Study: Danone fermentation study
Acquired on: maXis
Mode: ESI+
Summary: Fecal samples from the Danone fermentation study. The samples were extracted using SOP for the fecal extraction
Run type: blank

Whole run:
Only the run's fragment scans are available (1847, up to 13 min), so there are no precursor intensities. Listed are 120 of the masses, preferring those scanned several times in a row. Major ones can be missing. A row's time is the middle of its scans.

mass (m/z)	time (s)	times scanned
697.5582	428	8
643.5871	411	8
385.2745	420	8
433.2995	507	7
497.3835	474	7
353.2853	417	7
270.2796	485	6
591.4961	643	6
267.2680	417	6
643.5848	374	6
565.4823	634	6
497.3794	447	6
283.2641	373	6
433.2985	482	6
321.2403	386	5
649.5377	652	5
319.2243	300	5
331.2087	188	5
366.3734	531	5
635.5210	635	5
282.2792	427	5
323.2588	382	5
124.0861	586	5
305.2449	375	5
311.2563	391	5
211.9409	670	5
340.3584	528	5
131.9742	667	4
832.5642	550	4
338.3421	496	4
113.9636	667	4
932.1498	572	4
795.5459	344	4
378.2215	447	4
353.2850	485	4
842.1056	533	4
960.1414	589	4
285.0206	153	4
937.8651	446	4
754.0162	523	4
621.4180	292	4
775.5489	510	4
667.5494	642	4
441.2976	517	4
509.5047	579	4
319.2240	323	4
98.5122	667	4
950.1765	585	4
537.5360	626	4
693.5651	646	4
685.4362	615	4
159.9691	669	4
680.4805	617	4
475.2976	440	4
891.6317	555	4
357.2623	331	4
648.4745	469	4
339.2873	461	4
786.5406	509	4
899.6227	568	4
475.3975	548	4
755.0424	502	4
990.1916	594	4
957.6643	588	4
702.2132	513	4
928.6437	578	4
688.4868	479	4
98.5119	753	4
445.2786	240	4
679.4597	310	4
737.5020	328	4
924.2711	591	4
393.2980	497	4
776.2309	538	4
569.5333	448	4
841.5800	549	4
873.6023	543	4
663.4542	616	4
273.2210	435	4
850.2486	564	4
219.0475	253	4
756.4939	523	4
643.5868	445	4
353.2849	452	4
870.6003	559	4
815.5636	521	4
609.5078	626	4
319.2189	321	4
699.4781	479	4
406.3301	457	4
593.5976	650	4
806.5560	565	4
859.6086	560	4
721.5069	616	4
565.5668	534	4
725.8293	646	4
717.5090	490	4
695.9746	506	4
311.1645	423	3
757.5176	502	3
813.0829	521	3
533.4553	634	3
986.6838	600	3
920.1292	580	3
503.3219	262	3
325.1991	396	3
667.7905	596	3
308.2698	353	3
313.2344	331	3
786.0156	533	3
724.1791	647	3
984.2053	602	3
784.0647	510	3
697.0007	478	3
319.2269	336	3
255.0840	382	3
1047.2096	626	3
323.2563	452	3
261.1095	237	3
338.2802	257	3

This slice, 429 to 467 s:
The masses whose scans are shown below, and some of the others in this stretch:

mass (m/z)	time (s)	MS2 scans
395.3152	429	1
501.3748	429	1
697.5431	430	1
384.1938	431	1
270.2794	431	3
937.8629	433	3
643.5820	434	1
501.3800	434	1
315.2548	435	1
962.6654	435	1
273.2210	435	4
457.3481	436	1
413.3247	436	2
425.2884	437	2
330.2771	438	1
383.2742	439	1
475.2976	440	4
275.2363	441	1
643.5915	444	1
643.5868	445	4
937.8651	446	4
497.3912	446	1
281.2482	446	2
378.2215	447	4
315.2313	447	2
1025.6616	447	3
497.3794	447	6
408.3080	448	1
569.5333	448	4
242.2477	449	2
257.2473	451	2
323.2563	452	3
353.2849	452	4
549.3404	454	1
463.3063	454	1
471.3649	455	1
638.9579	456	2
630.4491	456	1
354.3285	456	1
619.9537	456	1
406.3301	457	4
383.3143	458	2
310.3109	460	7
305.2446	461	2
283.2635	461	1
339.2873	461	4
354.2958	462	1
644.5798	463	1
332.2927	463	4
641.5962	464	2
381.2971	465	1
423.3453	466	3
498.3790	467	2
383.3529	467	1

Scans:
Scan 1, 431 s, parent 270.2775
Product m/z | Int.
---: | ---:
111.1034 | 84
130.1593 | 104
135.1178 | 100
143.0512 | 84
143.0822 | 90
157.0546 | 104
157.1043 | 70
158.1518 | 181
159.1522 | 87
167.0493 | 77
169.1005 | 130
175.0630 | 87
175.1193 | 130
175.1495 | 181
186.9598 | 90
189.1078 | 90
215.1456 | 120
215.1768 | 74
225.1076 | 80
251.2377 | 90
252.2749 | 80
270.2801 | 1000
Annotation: Best ion formula, uncertain: C17H36NO+. A better scan would help confirm this.

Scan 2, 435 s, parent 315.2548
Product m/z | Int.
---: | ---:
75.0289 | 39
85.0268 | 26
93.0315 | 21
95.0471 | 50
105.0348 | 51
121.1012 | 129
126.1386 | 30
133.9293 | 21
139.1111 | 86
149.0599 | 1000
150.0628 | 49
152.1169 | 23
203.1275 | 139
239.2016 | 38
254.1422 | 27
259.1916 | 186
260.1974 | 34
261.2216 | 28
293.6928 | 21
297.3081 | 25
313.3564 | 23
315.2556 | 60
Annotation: Neutral losses: C4H8 to 259.1916.

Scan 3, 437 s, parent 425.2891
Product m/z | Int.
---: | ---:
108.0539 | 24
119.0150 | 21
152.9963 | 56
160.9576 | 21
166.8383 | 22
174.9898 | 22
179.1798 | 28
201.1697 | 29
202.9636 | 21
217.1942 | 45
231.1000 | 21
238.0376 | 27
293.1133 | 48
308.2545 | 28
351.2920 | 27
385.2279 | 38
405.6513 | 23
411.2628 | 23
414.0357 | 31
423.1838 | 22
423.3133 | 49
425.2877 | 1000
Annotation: Best ion formula, uncertain: C22H42NaO6+. A better scan would help confirm this.

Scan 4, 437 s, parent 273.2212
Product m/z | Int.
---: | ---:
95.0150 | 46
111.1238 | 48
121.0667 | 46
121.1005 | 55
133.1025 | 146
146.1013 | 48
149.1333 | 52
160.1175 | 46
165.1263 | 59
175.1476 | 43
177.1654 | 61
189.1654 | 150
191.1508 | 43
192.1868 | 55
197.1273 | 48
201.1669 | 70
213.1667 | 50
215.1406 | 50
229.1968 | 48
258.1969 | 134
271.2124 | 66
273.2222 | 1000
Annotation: Best ion formula, uncertain: C19H29O+.

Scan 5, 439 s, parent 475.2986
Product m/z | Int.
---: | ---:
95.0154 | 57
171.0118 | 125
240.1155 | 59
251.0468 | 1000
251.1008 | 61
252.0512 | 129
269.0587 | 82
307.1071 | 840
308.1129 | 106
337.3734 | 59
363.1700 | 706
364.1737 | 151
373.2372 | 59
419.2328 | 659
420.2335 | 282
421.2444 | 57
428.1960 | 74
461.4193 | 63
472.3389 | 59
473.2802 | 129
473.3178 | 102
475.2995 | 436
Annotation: Likely formula C28H43O4P ([M+H]+, ion C28H44O4P+). (p = 0.85). Class: Organic phosphoric acids and derivatives.
Peak formulas, by exact mass: m/z 251.0468 C12H12O4P+; m/z 363.1700 C20H28O4P+; m/z 419.2328 C24H36O4P+; m/z 475.2995 C28H44O4P+ precursor

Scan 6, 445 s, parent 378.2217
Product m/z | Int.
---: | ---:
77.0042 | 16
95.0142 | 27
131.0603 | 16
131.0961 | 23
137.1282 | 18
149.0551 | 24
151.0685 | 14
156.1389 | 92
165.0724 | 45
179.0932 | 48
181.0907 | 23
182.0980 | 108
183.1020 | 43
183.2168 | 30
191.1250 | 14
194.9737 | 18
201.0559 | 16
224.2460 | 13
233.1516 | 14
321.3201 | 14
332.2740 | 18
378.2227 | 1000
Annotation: Low-mass fragments fit 156.1389 C9H18NO+, 131.0603 C8H7N2+.

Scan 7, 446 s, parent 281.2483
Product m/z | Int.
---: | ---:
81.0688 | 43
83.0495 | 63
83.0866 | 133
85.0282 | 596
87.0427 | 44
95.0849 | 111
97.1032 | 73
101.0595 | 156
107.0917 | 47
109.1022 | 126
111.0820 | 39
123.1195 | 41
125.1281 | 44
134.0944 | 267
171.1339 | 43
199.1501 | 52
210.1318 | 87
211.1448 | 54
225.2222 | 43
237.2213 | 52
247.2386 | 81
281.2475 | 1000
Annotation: Best ion formula, uncertain: C18H33O2+. (p = 0.87).
Peak formulas, by exact mass: m/z 81.0688 C6H9+; m/z 83.0495 C5H7O+; m/z 85.0282 C4H5O2+; m/z 95.0849 C7H11+; m/z 101.0595 C5H9O2+; m/z 225.2222 C15H29O+; m/z 237.2213 C16H29O+; m/z 281.2475 C18H33O2+ precursor

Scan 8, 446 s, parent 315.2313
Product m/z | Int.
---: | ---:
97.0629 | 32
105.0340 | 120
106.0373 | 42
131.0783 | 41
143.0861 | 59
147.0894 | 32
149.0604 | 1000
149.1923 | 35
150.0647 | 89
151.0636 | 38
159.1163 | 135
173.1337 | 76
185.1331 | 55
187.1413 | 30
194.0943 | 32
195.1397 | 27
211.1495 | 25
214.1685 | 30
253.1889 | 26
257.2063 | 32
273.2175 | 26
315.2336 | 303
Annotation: Best ion formula, uncertain: C21H31O2+. (p = 0.87).
Peak formulas, by exact mass: m/z 105.0340 C7H5O+; m/z 143.0861 C11H11+; m/z 149.0604 C9H9O2+; m/z 159.1163 C12H15+; m/z 185.1331 C14H17+; m/z 315.2336 C21H31O2+ precursor

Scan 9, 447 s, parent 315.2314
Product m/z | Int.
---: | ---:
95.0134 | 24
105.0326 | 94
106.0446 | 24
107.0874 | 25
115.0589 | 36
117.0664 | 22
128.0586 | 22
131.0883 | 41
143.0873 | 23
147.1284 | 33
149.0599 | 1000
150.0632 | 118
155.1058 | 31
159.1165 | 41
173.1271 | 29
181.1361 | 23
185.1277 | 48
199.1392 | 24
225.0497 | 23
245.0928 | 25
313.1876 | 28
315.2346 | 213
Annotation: Likely formula C21H30O2 ([M+H]+, ion C21H31O2+). (p = 0.90).
Peak formulas, by exact mass: m/z 105.0326 C7H5O+; m/z 149.0599 C9H9O2+; m/z 159.1165 C12H15+; m/z 315.2346 C21H31O2+ precursor
Possible structures for C21H30O2 [M+H]+ (probability): Cannabichromene, CCCCCc1cc(O)c2c(c1)OC(C)(CCC=C(C)C)C=C2: 0.10; 4-Nerolidylcatechol, C=CC(C)(CCC=C(C)CCC=C(C)C)c1ccc(O)c(O)c1: 0.05; other: 0.85

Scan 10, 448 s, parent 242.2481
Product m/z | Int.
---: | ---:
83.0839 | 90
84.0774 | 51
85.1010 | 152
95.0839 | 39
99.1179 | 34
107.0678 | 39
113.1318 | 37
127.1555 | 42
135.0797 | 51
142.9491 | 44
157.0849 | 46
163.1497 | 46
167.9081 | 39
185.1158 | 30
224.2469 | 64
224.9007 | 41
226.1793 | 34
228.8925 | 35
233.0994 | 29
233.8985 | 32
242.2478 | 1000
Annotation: Best ion formula, uncertain: C15H32NO+.

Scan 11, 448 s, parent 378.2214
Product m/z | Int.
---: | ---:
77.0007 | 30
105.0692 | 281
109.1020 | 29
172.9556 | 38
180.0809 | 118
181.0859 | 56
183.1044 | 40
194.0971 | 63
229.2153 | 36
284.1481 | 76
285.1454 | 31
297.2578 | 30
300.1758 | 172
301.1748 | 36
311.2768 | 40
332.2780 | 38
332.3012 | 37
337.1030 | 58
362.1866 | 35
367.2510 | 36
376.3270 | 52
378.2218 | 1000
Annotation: Best ion formula, uncertain: C28H28N+.

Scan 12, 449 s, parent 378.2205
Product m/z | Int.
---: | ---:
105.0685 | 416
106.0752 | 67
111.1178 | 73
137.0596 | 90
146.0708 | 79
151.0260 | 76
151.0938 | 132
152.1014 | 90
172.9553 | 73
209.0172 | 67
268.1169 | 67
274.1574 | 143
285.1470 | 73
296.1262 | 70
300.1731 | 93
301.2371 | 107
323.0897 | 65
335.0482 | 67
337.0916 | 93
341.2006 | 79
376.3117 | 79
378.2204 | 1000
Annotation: Neutral losses: C6H6 to 300.1731. Low-mass fragments fit 146.0708 C8H8N3+.

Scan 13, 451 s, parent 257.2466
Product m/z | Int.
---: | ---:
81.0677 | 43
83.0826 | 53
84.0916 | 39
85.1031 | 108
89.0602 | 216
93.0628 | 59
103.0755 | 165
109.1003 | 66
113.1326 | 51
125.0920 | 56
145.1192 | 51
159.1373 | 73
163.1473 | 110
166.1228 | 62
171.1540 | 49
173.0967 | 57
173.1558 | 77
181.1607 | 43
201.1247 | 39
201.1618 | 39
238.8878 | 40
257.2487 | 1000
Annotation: Ion formula C16H33O2+; adduct and structure open.

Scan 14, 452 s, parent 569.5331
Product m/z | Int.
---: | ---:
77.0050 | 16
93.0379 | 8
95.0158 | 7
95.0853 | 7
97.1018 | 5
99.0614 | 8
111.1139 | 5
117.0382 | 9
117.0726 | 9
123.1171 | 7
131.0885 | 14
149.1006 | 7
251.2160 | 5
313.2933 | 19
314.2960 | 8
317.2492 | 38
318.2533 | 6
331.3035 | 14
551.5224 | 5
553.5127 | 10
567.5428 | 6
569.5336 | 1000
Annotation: Neutral losses: H2O to 551.5224. Low-mass fragments fit 123.1171 C9H15+, 97.1018 C7H13+, 95.0853 C7H11+.

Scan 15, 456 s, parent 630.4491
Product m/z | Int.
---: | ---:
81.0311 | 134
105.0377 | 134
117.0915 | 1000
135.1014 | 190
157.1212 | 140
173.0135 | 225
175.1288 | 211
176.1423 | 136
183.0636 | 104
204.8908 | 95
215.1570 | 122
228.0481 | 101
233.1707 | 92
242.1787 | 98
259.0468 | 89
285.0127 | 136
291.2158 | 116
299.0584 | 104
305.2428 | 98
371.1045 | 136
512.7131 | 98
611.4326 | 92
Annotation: Low-mass fragments fit 135.1014 C6H15O3+, 117.0915 C6H13O2+.

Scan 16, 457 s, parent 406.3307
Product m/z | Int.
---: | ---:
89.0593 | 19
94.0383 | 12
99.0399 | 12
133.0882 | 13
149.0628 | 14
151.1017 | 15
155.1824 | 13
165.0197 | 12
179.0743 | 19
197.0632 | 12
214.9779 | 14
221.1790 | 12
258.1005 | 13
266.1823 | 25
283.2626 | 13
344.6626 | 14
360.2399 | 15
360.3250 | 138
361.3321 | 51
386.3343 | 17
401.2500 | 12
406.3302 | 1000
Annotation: Ion formula C25H44NO3+; adduct and structure open. (p = 0.97).
Peak formulas, by exact mass: m/z 283.2626 C18H35O2+; m/z 360.3250 C24H42NO+; m/z 361.3321 C24H43NO+•; m/z 406.3302 C25H44NO3+ precursor

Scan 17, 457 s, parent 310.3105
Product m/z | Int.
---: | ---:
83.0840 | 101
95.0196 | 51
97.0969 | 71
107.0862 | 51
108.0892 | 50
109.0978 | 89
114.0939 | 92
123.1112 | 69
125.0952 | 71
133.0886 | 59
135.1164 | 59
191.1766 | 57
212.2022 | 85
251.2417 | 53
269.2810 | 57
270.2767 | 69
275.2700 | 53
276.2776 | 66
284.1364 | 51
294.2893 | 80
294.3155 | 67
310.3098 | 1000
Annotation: Best ion formula, uncertain: C20H40NO+.

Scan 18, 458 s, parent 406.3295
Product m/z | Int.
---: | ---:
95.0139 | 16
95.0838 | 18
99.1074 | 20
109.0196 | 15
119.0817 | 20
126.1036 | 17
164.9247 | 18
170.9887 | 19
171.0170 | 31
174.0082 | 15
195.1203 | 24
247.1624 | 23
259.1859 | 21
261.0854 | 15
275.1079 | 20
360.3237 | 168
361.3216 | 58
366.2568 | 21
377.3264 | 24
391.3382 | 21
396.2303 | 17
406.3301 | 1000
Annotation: Ion formula C25H44NO3+; adduct and structure open. A better scan would help confirm this.

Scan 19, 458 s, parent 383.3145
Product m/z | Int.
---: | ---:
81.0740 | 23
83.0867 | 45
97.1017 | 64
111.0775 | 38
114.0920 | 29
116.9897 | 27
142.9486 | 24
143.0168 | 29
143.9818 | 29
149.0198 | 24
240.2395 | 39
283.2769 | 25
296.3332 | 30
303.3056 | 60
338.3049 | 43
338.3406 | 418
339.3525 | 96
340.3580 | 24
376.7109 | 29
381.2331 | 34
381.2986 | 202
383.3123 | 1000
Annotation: Low-mass fragments fit 114.0920 C6H12NO+, 97.1017 C7H13+.

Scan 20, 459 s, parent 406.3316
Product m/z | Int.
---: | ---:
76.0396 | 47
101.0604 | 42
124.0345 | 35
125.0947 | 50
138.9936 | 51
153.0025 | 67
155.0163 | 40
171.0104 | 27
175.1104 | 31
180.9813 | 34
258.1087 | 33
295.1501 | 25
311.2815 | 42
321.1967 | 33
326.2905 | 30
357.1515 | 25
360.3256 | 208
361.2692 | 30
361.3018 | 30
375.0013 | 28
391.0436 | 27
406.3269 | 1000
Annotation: Neutral losses: CH2O2 to 360.3256. Low-mass fragments fit 101.0604 C5H9O2+, 76.0396 C2H6NO2+.

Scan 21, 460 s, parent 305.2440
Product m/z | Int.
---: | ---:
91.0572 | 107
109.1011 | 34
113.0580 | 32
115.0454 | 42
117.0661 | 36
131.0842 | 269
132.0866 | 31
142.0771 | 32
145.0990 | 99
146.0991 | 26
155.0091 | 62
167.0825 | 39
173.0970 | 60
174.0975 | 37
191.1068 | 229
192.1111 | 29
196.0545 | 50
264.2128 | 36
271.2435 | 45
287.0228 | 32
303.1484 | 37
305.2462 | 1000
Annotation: Best ion formula, uncertain: C18H34NaO2+. Another ion of the same compound would help confirm this.

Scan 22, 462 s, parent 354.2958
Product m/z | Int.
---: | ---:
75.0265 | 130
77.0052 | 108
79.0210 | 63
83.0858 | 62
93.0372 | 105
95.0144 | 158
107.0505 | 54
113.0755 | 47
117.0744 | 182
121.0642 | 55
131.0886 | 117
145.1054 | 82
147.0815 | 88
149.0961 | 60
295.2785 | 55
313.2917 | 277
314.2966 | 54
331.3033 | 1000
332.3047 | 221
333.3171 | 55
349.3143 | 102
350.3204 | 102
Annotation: Low-mass fragments fit 149.0961 C10H13O+, 83.0858 C6H11+.

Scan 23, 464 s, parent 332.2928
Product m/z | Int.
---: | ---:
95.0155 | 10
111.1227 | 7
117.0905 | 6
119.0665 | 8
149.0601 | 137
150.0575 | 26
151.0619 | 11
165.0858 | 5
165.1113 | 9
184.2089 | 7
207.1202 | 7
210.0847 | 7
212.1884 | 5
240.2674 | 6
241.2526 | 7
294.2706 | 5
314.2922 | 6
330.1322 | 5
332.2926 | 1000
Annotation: Best ion formula, uncertain: C20H39NNaO+. Another ion of the same compound would help confirm this.

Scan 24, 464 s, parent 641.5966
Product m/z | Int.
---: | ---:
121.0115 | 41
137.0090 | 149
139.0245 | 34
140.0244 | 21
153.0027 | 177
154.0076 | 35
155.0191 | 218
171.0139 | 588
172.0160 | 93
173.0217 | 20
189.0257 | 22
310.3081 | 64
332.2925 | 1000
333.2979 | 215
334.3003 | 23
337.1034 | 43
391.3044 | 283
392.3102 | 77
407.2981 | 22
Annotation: Best ion formula, uncertain: C40H78N2NaO2+. Another ion of the same compound would help confirm this. Some main peaks are unassigned, so the spectrum may be mixed.

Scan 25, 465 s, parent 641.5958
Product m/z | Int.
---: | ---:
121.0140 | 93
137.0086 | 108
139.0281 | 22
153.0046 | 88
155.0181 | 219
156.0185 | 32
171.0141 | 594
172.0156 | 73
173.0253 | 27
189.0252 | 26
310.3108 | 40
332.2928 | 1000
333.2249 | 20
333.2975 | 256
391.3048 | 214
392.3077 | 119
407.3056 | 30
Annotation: Best ion formula, uncertain: C40H78N2NaO2+. Another ion of the same compound would help confirm this.

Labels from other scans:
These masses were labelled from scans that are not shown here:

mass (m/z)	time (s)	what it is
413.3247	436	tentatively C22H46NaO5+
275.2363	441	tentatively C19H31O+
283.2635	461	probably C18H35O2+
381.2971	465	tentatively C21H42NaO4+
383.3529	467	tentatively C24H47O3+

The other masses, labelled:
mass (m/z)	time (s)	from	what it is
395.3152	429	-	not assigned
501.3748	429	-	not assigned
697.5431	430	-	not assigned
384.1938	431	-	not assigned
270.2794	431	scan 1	tentatively C17H36NO+
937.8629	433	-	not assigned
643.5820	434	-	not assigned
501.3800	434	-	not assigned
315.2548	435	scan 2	not assigned
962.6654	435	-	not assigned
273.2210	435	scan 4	tentatively C19H29O+
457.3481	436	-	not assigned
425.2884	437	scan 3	tentatively C22H42NaO6+
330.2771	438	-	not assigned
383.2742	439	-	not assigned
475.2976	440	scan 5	probably C28H43O4P [M+H]+
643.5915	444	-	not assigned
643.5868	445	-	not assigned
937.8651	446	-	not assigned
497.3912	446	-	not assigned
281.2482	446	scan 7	tentatively C18H33O2+
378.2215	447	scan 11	tentatively C28H28N+
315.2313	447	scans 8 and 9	probably C21H30O2 [M+H]+
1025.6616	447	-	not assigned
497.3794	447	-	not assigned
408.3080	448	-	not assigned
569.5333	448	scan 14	not assigned
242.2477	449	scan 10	tentatively C15H32NO+
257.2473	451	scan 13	probably C16H33O2+
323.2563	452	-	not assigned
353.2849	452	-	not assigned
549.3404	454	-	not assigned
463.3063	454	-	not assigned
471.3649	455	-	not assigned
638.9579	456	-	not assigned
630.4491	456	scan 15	not assigned
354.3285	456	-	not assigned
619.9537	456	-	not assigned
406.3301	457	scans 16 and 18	C25H44NO3+
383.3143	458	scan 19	not assigned
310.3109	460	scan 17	tentatively C20H40NO+
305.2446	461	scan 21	tentatively C18H34NaO2+
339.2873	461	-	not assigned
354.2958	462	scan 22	not assigned
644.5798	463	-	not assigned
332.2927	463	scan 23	tentatively C20H39NNaO+
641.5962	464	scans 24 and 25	tentatively C40H78N2NaO2+ (the spectrum may be mixed)
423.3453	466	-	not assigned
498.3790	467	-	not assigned